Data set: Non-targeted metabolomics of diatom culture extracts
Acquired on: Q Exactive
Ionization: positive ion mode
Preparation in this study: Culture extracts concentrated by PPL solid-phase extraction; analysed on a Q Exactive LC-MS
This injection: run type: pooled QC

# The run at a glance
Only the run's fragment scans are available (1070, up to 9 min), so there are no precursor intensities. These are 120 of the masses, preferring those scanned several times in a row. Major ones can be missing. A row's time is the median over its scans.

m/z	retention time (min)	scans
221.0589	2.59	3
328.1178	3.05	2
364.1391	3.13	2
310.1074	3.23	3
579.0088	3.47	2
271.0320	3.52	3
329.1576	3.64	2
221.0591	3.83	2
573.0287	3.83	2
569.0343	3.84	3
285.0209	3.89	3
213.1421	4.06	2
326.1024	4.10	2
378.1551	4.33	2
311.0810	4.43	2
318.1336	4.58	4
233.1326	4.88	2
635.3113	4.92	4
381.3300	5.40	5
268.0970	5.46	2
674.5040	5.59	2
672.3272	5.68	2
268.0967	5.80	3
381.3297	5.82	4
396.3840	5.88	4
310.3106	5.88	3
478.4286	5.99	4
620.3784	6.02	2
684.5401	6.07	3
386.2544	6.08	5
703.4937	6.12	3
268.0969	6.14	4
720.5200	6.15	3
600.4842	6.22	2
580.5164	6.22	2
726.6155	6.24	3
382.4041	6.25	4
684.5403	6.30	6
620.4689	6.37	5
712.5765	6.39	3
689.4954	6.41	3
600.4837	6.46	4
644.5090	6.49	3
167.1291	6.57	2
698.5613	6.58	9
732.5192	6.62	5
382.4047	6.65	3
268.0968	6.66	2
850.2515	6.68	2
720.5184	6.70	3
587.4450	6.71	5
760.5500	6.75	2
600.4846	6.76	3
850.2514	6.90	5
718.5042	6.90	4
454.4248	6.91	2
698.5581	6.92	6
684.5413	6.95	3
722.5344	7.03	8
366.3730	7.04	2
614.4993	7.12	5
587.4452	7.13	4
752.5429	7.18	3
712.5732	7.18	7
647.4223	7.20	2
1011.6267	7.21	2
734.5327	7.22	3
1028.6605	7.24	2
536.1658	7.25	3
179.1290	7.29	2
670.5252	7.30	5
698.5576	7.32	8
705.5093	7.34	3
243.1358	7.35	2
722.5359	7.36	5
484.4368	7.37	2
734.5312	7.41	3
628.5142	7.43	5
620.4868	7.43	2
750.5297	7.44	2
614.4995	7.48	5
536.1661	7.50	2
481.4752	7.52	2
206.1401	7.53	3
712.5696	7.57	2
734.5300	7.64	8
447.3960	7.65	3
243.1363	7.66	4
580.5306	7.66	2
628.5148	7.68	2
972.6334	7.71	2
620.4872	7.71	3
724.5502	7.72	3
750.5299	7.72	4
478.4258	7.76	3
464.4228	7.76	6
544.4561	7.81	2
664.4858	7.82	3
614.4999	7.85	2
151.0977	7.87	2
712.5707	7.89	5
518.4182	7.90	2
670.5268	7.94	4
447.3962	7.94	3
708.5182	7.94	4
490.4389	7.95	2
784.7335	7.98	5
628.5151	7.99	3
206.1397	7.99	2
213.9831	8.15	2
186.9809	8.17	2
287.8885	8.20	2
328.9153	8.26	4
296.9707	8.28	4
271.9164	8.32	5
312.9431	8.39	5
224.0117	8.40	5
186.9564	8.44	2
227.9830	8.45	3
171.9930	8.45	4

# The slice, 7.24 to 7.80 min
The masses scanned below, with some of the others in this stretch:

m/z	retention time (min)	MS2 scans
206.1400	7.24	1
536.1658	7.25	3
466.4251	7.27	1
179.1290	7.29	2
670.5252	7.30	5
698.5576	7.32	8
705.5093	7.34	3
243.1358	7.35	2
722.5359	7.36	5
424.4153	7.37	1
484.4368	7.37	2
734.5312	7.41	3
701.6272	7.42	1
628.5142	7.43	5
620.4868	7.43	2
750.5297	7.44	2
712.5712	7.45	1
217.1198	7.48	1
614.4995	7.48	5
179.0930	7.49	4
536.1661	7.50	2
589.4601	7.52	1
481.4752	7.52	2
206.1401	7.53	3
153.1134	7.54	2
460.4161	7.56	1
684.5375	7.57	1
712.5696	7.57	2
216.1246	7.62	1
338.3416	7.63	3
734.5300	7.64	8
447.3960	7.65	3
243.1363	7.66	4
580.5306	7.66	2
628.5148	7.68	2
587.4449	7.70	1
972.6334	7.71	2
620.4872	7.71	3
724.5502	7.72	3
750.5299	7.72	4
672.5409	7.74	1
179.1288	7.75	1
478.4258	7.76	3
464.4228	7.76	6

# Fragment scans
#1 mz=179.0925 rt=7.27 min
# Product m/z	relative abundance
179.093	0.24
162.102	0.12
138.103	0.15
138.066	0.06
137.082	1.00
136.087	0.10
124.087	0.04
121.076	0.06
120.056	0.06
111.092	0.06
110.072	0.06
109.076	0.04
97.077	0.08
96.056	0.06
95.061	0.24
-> Likely formula C8H10N4O ([M+H]+, ion C8H11N4O+). Confidence 0.82.
Peaks: 179.093 precursor; 138.066 C6H8N3O+ (loss of C2H3N); 137.082 C6H9N4+ (loss of C2H2O); 136.087 C7H10N3+ (loss of HNCO); 124.087 C6H10N3+ (loss of C2HNO); 121.076 C7H9N2+ (loss of CH2N2O); 120.056 C6H6N3+ (loss of C2H5NO); 111.092 C6H11N2+ (loss of C2N2O); 110.072 C5H8N3+ (loss of C3H3NO); 109.076 C6H9N2+ (loss of C2H2N2O); 97.077 C5H9N2+ (loss of C3H2N2O); 96.056 C4H6N3+ (loss of C4H5NO); 95.061 C5H7N2+ (loss of C3H4N2O)

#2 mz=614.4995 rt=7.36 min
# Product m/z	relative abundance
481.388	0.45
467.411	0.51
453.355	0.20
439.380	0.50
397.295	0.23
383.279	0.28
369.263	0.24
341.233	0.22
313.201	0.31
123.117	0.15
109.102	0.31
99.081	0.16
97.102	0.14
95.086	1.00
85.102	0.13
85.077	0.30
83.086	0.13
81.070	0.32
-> Tentative composition C35H68NO7+.
Peaks: 467.411 C29H55O4+ (loss of C6H13NO3); 439.380 C27H51O4+ (loss of C8H17NO3); 397.295 C23H41O5+; 383.279 C22H39O5+; 369.263 C21H37O5+; 341.233 C19H33O5+; 313.201 C17H29O5+; 123.117 C9H15+; 109.102 C8H13+; 99.081 C6H11O+; 97.102 C7H13+; 95.086 C7H11+; 85.102 C6H13+; 83.086 C6H11+; 81.070 C6H9+

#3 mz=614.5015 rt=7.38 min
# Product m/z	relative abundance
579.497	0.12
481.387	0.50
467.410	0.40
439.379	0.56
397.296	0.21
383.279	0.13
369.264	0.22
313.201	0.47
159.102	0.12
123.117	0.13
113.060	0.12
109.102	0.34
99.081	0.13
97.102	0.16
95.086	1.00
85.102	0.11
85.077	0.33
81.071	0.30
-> Tentative composition C35H68NO7+.
Peaks: 467.410 C29H55O4+ (loss of C6H13NO3); 439.379 C27H51O4+ (loss of C8H17NO3); 397.296 C23H41O5+; 383.279 C22H39O5+; 369.264 C21H37O5+; 313.201 C17H29O5+; 159.102 C8H15O3+; 123.117 C9H15+; 113.060 C6H9O2+; 109.102 C8H13+; 99.081 C6H11O+; 97.102 C7H13+; 95.086 C7H11+; 85.102 C6H13+; 81.071 C6H9+

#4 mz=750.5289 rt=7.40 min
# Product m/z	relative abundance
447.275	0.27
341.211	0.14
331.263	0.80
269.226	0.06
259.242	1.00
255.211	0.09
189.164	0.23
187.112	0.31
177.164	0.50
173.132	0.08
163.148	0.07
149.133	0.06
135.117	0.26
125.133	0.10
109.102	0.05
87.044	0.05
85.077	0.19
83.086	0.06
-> Tentative composition C41H77KNO8+. Another ion of the same compound would help confirm this. Confidence 0.69.
Peaks: 447.275 C21H44KO7+; 331.263 C22H35O2+; 259.242 C19H31+; 255.211 C19H27+; 189.164 C14H21+; 187.112 C13H15O+; 177.164 C13H21+; 173.132 C13H17+; 163.148 C12H19+; 149.133 C11H17+; 135.117 C10H15+; 125.133 C9H17+; 109.102 C8H13+; 87.044 C4H7O2+; 83.086 C6H11+

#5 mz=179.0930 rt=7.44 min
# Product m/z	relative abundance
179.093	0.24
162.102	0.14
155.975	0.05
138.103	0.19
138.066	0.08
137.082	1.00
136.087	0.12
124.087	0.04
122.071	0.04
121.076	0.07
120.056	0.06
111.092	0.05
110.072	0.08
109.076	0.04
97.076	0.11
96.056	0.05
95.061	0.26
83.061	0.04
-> Likely formula C8H10N4O ([M+H]+, ion C8H11N4O+). Confidence 0.81.
Peaks: 179.093 precursor; 138.066 C6H8N3O+ (loss of C2H3N); 137.082 C6H9N4+ (loss of C2H2O); 136.087 C7H10N3+ (loss of HNCO); 124.087 C6H10N3+ (loss of C2HNO); 122.071 C6H8N3+ (loss of C2H3NO); 121.076 C7H9N2+ (loss of CH2N2O); 120.056 C6H6N3+ (loss of C2H5NO); 111.092 C6H11N2+ (loss of C2N2O); 110.072 C5H8N3+ (loss of C3H3NO); 109.076 C6H9N2+ (loss of C2H2N2O); 97.076 C5H9N2+ (loss of C3H2N2O); 96.056 C4H6N3+ (loss of C4H5NO); 95.061 C5H7N2+ (loss of C3H4N2O); 83.061 C4H7N2+ (loss of C4H4N2O)

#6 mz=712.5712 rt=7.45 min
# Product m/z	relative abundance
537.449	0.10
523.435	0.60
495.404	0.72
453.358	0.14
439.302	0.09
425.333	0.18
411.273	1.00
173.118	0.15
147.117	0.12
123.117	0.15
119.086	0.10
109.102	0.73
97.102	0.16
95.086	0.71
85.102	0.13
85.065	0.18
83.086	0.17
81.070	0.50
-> Tentative composition C41H78NO8+. Confidence 0.70.
Peaks: 523.435 C32H59O5+ (loss of C9H19NO3); 495.404 C30H55O5+; 453.358 C27H49O5+; 173.118 C9H17O3+; 147.117 C11H15+; 123.117 C9H15+; 119.086 C9H11+; 109.102 C8H13+; 97.102 C7H13+; 95.086 C7H11+; 85.102 C6H13+; 85.065 C5H9O+; 83.086 C6H11+; 81.070 C6H9+

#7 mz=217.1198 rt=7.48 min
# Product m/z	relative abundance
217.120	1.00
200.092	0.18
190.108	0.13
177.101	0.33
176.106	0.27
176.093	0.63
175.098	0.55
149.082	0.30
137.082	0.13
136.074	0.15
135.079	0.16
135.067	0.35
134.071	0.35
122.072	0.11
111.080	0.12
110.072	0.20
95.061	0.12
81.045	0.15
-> Tentative composition C10H13N6+. Confidence 0.74.
Peaks: 217.120 precursor; 177.101 C8H11N5+•; 176.106 C9H12N4+•; 176.093 C8H10N5+ (loss of C2H3N); 175.098 C9H11N4+ (loss of CH2N2); 149.082 C7H9N4+ (loss of C3H4N2); 137.082 C6H9N4+ (loss of C4H4N2); 136.074 C6H8N4+•; 135.079 C7H9N3+•; 135.067 C6H7N4+ (loss of C4H6N2); 134.071 C7H8N3+ (loss of C3H5N3); 122.072 C6H8N3+ (loss of C4H5N3); 110.072 C5H8N3+ (loss of C5H5N3); 95.061 C5H7N2+ (loss of C5H6N4); 81.045 C4H5N2+ (loss of C6H8N4)

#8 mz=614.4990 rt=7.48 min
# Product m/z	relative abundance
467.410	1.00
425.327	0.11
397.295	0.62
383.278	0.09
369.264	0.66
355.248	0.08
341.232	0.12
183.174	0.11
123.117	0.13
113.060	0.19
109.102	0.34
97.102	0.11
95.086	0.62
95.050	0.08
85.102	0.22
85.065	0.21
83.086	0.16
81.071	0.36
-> Tentative composition C35H68NO7+.
Peaks: 467.410 C29H55O4+ (loss of C6H13NO3); 425.327 C25H45O5+ (loss of C10H23NO2); 397.295 C23H41O5+; 369.264 C21H37O5+; 355.248 C20H35O5+; 341.232 C19H33O5+; 183.174 C12H23O+; 123.117 C9H15+; 113.060 C6H9O2+; 109.102 C8H13+; 97.102 C7H13+; 95.086 C7H11+; 95.050 C6H7O+; 85.102 C6H13+; 85.065 C5H9O+; 83.086 C6H11+; 81.071 C6H9+

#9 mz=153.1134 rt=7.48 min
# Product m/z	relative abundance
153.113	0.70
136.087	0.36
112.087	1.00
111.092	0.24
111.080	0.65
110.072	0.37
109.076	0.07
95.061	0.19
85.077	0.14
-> Composition C7H13N4+; not identified further. Confidence 1.00.
Peaks: 153.113 precursor; 136.087 C7H10N3+ (loss of NH3); 112.087 C5H10N3+ (loss of C2H3N); 111.092 C6H11N2+ (loss of CH2N2); 110.072 C5H8N3+ (loss of C2H5N); 109.076 C6H9N2+ (loss of CH4N2); 95.061 C5H7N2+ (loss of C2H6N2); 85.077 C4H9N2+ (loss of C3H4N2)

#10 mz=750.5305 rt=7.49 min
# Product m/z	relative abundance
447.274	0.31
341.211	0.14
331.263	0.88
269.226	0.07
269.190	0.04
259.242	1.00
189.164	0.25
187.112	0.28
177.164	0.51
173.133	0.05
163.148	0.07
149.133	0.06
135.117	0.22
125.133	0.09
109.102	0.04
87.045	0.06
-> By mass alone: 173.133 C13H17+, 163.148 C12H19+, 149.133 C11H17+, 135.117 C10H15+, 125.133 C9H17+, 87.045 C4H7O2+. Formula candidates: C46H72NO7+ 0.47; C39H77NO10P+ 0.21.

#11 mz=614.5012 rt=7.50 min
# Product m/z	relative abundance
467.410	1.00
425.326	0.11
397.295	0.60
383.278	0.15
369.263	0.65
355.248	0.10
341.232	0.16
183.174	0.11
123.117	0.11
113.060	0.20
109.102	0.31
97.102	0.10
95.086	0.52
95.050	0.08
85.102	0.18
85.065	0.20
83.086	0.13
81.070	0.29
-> Tentative composition C35H68NO7+.
Peaks: 467.410 C29H55O4+ (loss of C6H13NO3); 425.326 C25H45O5+ (loss of C10H23NO2); 397.295 C23H41O5+; 369.263 C21H37O5+; 355.248 C20H35O5+; 341.232 C19H33O5+; 183.174 C12H23O+; 123.117 C9H15+; 113.060 C6H9O2+; 109.102 C8H13+; 97.102 C7H13+; 95.086 C7H11+; 95.050 C6H7O+; 85.102 C6H13+; 85.065 C5H9O+; 83.086 C6H11+; 81.070 C6H9+

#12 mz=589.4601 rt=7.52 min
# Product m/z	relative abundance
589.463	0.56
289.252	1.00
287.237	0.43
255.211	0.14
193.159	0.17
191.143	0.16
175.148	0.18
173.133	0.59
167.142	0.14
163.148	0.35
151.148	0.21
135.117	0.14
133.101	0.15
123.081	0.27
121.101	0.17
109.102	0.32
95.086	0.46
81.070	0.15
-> By mass alone: 173.133 C13H17+, 163.148 C12H19+, 151.148 C11H19+, 135.117 C10H15+, 133.101 C10H13+, 121.101 C9H13+, 109.102 C8H13+, 95.086 C7H11+, 81.070 C6H9+. Formula candidates: C40H61O3+ 0.32.

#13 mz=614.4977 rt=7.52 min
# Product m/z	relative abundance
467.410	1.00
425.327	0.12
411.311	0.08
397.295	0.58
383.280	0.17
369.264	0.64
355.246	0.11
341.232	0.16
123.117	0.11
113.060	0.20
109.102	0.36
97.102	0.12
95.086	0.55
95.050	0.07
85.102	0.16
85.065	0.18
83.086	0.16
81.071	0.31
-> Tentative composition C35H68NO7+.
Peaks: 467.410 C29H55O4+ (loss of C6H13NO3); 425.327 C25H45O5+ (loss of C10H23NO2); 411.311 C24H43O5+; 397.295 C23H41O5+; 383.280 C22H39O5+; 369.264 C21H37O5+; 341.232 C19H33O5+; 123.117 C9H15+; 113.060 C6H9O2+; 109.102 C8H13+; 97.102 C7H13+; 95.086 C7H11+; 95.050 C6H7O+; 85.102 C6H13+; 85.065 C5H9O+; 83.086 C6H11+; 81.071 C6H9+

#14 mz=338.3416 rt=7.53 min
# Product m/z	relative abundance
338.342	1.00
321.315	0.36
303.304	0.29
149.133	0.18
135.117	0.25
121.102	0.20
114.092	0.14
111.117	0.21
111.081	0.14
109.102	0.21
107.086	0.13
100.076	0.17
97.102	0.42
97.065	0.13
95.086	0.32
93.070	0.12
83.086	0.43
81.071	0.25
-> Likely formula C22H43NO ([M+H]+, ion C22H44NO+). Confidence 0.98.
Peaks: 338.342 precursor; 321.315 C22H41O+ (loss of NH3); 303.304 C22H39+ (loss of H2O + NH3); 149.133 C11H17+; 135.117 C10H15+; 121.102 C9H13+; 114.092 C6H12NO+; 111.117 C8H15+; 111.081 C7H11O+; 109.102 C8H13+; 107.086 C8H11+; 100.076 C5H10NO+; 97.102 C7H13+; 97.065 C6H9O+; 95.086 C7H11+; 93.070 C7H9+; 83.086 C6H11+; 81.071 C6H9+

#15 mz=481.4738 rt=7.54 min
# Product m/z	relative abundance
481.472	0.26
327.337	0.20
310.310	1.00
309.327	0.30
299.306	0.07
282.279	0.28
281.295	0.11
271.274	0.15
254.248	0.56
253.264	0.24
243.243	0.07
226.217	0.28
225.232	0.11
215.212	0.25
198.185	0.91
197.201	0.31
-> Likely formula C30H60N2O2 ([M+H]+, ion C30H61N2O2+). Confidence 0.95.
Peaks: 481.472 precursor; 327.337 C20H43N2O+ (loss of C10H18O); 310.310 C20H40NO+ (loss of C10H21NO); 309.327 C20H41N2+ (loss of C10H20O2); 299.306 C18H39N2O+ (loss of C12H22O); 282.279 C18H36NO+ (loss of C12H25NO); 281.295 C18H37N2+; 271.274 C16H35N2O+; 254.248 C16H32NO+; 253.264 C16H33N2+; 243.243 C14H31N2O+; 226.217 C14H28NO+; 225.232 C14H29N2+; 215.212 C12H27N2O+; 198.185 C12H24NO+; 197.201 C12H25N2+

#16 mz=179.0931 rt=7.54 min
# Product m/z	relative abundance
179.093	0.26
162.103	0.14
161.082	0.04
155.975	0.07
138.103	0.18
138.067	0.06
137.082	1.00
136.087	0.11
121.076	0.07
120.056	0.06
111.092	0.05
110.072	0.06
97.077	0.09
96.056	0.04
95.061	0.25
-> Likely formula C8H10N4O ([M+H]+, ion C8H11N4O+). Confidence 0.81.
Peaks: 179.093 precursor; 161.082 C8H9N4+ (loss of H2O); 138.067 C6H8N3O+ (loss of C2H3N); 137.082 C6H9N4+ (loss of C2H2O); 136.087 C7H10N3+ (loss of HNCO); 121.076 C7H9N2+ (loss of CH2N2O); 120.056 C6H6N3+ (loss of C2H5NO); 111.092 C6H11N2+ (loss of C2N2O); 110.072 C5H8N3+ (loss of C3H3NO); 97.077 C5H9N2+ (loss of C3H2N2O); 96.056 C4H6N3+ (loss of C4H5NO); 95.061 C5H7N2+ (loss of C3H4N2O)

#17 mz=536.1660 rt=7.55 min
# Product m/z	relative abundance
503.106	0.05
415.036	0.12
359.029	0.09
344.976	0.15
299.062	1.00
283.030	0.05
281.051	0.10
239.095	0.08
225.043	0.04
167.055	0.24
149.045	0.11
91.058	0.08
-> Likely siloxane background ion. Confidence 0.95.

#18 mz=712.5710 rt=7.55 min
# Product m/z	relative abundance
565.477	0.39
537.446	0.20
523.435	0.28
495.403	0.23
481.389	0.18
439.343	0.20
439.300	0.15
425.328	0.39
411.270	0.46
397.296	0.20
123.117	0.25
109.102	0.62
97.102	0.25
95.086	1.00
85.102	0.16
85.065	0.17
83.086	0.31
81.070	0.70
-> Tentative composition C41H78NO8+.
Peaks: 481.389 C29H53O5+; 439.343 C26H47O5+; 425.328 C25H45O5+; 397.296 C23H41O5+; 123.117 C9H15+; 109.102 C8H13+; 97.102 C7H13+; 95.086 C7H11+; 85.102 C6H13+; 85.065 C5H9O+; 83.086 C6H11+; 81.070 C6H9+

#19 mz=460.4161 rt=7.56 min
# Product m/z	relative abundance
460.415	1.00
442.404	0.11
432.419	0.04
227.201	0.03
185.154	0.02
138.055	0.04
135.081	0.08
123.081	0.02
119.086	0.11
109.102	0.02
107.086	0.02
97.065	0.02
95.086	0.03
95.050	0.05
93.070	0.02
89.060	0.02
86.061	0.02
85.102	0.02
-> Tentative composition C30H54NO2+. Confidence 0.85.
Candidates for C30H53NO2 [M+H]+, with the chance of each: 8% CC(C)NCCCC(C)C1CCC2(C)C3CC=C4C(CCC(O)C4(C)C)C3(C)C(O)CC12C; 7% CCCNCCCC(C)C1CCC2(C)C3CC=C4C(CCC(O)C4(C)C)C3(C)C(O)CC12C; 85% something else
Peaks: 460.415 precursor; 442.404 C30H52NO+ (loss of H2O); 227.201 C14H27O2+; 185.154 C11H21O2+; 138.055 C7H8NO2+; 135.081 C9H11O+; 123.081 C8H11O+; 119.086 C9H11+; 109.102 C8H13+; 107.086 C8H11+; 97.065 C6H9O+; 95.086 C7H11+; 95.050 C6H7O+; 93.070 C7H9+; 86.061 C4H8NO+; 85.102 C6H13+

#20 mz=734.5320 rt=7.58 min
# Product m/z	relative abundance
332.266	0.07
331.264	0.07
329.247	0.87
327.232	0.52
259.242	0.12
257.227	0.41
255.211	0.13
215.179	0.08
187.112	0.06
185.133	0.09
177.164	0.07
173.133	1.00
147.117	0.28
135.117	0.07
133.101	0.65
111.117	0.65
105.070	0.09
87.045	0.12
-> Formula candidates: C39H77NO9P+ 0.70; C41H72N3O8+ 0.13. If right, neutral C39H76NO9P, [M+H]+. Under C39H77NO9P+: assigned ions: 331.264 C22H35O2+, 329.247 C22H33O2+, 259.242 C19H31+, 257.227 C19H29+, 255.211 C19H27+, 215.179 C16H23+, 187.112 C13H15O+, 185.133 C14H17+, 177.164 C13H21+, 173.133 C13H17+, 147.117 C11H15+, 135.117 C10H15+, 133.101 C10H13+, 111.117 C8H15+, 105.070 C8H9+, 87.045 C4H7O2+.

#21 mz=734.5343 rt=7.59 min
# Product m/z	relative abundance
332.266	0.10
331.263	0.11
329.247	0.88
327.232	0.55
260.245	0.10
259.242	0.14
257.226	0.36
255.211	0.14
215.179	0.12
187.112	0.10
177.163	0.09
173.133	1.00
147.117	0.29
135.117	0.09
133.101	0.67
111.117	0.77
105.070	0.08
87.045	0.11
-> Likely formula C46H68O6 ([M+NH4]+, ion C46H72NO6+). A better scan would help confirm this. Confidence 0.81.
Peaks: 331.263 C22H35O2+; 329.247 C22H33O2+; 327.232 C22H31O2+; 259.242 C19H31+; 257.226 C19H29+; 255.211 C19H27+; 215.179 C16H23+; 187.112 C13H15O+; 177.163 C13H21+; 173.133 C13H17+; 147.117 C11H15+; 135.117 C10H15+; 133.101 C10H13+; 111.117 C8H15+; 105.070 C8H9+; 87.045 C4H7O2+

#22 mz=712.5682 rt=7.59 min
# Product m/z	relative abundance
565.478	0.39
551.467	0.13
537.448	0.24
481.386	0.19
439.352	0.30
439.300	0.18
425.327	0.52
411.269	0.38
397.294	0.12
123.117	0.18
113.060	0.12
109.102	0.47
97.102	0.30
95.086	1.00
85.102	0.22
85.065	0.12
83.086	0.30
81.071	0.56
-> Tentative composition C41H78NO8+.
Peaks: 551.467 C34H63O5+ (loss of C7H15NO3); 425.327 C25H45O5+; 397.294 C23H41O5+; 123.117 C9H15+; 113.060 C6H9O2+; 109.102 C8H13+; 97.102 C7H13+; 95.086 C7H11+; 85.102 C6H13+; 85.065 C5H9O+; 83.086 C6H11+; 81.071 C6H9+

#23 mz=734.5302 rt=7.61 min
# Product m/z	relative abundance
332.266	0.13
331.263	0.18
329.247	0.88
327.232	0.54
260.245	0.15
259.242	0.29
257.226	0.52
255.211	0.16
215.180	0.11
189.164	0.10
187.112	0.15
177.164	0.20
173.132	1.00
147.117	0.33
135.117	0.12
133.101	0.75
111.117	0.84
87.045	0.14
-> By mass alone: 173.132 C13H17+, 147.117 C11H15+, 135.117 C10H15+, 133.101 C10H13+, 111.117 C8H15+, 87.045 C4H7O2+.

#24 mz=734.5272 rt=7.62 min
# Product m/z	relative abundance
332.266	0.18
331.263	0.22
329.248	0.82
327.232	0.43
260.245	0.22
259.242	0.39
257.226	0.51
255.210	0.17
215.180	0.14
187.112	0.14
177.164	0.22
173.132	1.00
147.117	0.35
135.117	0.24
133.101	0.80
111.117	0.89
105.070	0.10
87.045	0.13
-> By mass alone: 173.132 C13H17+, 147.117 C11H15+, 135.117 C10H15+, 133.101 C10H13+, 111.117 C8H15+, 105.070 C8H9+, 87.045 C4H7O2+.

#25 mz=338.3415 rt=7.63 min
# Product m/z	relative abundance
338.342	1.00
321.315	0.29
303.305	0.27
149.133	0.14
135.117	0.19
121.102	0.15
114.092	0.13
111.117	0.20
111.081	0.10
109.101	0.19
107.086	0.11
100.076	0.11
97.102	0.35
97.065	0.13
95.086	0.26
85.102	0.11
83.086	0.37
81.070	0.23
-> Likely formula C22H43NO ([M+H]+, ion C22H44NO+). Confidence 0.97.
Peaks: 338.342 precursor; 321.315 C22H41O+ (loss of NH3); 303.305 C22H39+ (loss of H2O + NH3); 149.133 C11H17+; 135.117 C10H15+; 121.102 C9H13+; 114.092 C6H12NO+; 111.117 C8H15+; 111.081 C7H11O+; 109.101 C8H13+; 107.086 C8H11+; 100.076 C5H10NO+; 97.102 C7H13+; 97.065 C6H9O+; 95.086 C7H11+; 85.102 C6H13+; 83.086 C6H11+; 81.070 C6H9+

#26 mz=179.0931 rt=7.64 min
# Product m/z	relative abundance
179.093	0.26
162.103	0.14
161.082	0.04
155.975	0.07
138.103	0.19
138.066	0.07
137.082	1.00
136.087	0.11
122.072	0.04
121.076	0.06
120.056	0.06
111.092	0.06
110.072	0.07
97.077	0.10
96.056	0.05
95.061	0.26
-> Likely formula C8H10N4O ([M+H]+, ion C8H11N4O+). Confidence 0.81.
Peaks: 179.093 precursor; 161.082 C8H9N4+ (loss of H2O); 138.066 C6H8N3O+ (loss of C2H3N); 137.082 C6H9N4+ (loss of C2H2O); 136.087 C7H10N3+ (loss of HNCO); 122.072 C6H8N3+ (loss of C2H3NO); 121.076 C7H9N2+ (loss of CH2N2O); 120.056 C6H6N3+ (loss of C2H5NO); 111.092 C6H11N2+ (loss of C2N2O); 110.072 C5H8N3+ (loss of C3H3NO); 97.077 C5H9N2+ (loss of C3H2N2O); 96.056 C4H6N3+ (loss of C4H5NO); 95.061 C5H7N2+ (loss of C3H4N2O)

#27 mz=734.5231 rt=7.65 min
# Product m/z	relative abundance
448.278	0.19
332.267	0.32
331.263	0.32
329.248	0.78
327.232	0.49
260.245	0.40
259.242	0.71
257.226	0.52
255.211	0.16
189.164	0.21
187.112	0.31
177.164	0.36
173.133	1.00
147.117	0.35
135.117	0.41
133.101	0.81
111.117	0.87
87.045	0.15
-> By mass alone: 173.133 C13H17+, 147.117 C11H15+, 135.117 C10H15+, 133.101 C10H13+, 111.117 C8H15+, 87.045 C4H7O2+.

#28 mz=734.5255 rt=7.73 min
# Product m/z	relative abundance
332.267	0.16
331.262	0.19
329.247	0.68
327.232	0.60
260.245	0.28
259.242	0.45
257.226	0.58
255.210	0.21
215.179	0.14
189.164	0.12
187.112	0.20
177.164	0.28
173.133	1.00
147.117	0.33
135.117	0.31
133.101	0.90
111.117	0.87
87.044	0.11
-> By mass alone: 173.133 C13H17+, 147.117 C11H15+, 135.117 C10H15+, 133.101 C10H13+, 111.117 C8H15+, 87.044 C4H7O2+.

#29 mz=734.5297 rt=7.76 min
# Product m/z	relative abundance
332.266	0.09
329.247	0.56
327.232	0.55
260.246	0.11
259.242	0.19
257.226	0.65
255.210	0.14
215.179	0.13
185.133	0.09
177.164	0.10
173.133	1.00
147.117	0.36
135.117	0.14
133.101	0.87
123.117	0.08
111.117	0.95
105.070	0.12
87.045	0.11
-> By mass alone: 173.133 C13H17+, 147.117 C11H15+, 135.117 C10H15+, 133.101 C10H13+, 123.117 C9H15+, 111.117 C8H15+, 105.070 C8H9+, 87.045 C4H7O2+.

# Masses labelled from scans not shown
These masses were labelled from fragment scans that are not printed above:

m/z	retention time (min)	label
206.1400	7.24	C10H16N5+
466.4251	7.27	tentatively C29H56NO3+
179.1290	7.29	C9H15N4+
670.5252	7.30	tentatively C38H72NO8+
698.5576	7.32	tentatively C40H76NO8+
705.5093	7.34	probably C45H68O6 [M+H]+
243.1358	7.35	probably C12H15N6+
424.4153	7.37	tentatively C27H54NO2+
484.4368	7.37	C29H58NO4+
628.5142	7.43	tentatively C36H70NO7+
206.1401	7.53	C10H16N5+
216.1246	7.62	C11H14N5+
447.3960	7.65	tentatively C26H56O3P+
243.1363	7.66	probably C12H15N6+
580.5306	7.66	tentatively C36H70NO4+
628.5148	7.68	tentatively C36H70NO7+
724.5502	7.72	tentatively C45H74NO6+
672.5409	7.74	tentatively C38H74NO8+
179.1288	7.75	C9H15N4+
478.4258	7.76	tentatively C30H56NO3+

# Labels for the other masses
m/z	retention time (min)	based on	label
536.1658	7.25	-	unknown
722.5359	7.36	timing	probably [M+NH4]+ of the molecule that gives 705.5093 (C45H68O6)
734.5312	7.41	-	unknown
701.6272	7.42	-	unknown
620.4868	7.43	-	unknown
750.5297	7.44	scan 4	tentatively C41H77KNO8+
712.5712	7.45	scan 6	tentatively C41H78NO8+
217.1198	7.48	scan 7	tentatively C10H13N6+
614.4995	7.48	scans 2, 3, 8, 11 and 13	tentatively C35H68NO7+
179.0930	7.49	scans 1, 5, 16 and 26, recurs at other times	probably C8H10N4O [M+H]+ (perhaps background, or a peak's tail)
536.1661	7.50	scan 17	probably a siloxane background ion
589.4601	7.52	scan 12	unknown
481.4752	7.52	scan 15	probably C30H60N2O2 [M+H]+
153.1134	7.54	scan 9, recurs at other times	C7H13N4+ (perhaps background, or a peak's tail)
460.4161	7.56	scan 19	tentatively C30H54NO2+
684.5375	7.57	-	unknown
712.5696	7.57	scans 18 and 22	tentatively C41H78NO8+
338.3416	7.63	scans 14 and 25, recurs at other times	probably C22H43NO [M+H]+ (perhaps background, or a peak's tail)
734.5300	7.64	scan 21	probably C46H68O6 [M+NH4]+
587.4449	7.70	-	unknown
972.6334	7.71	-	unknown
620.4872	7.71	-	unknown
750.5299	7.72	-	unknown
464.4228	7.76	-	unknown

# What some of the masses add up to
- At 7.34 min, 2 masses probably come from one molecule, C45H68O6: 705.5093 [M+H]+ and 722.5359 [M+NH4]+.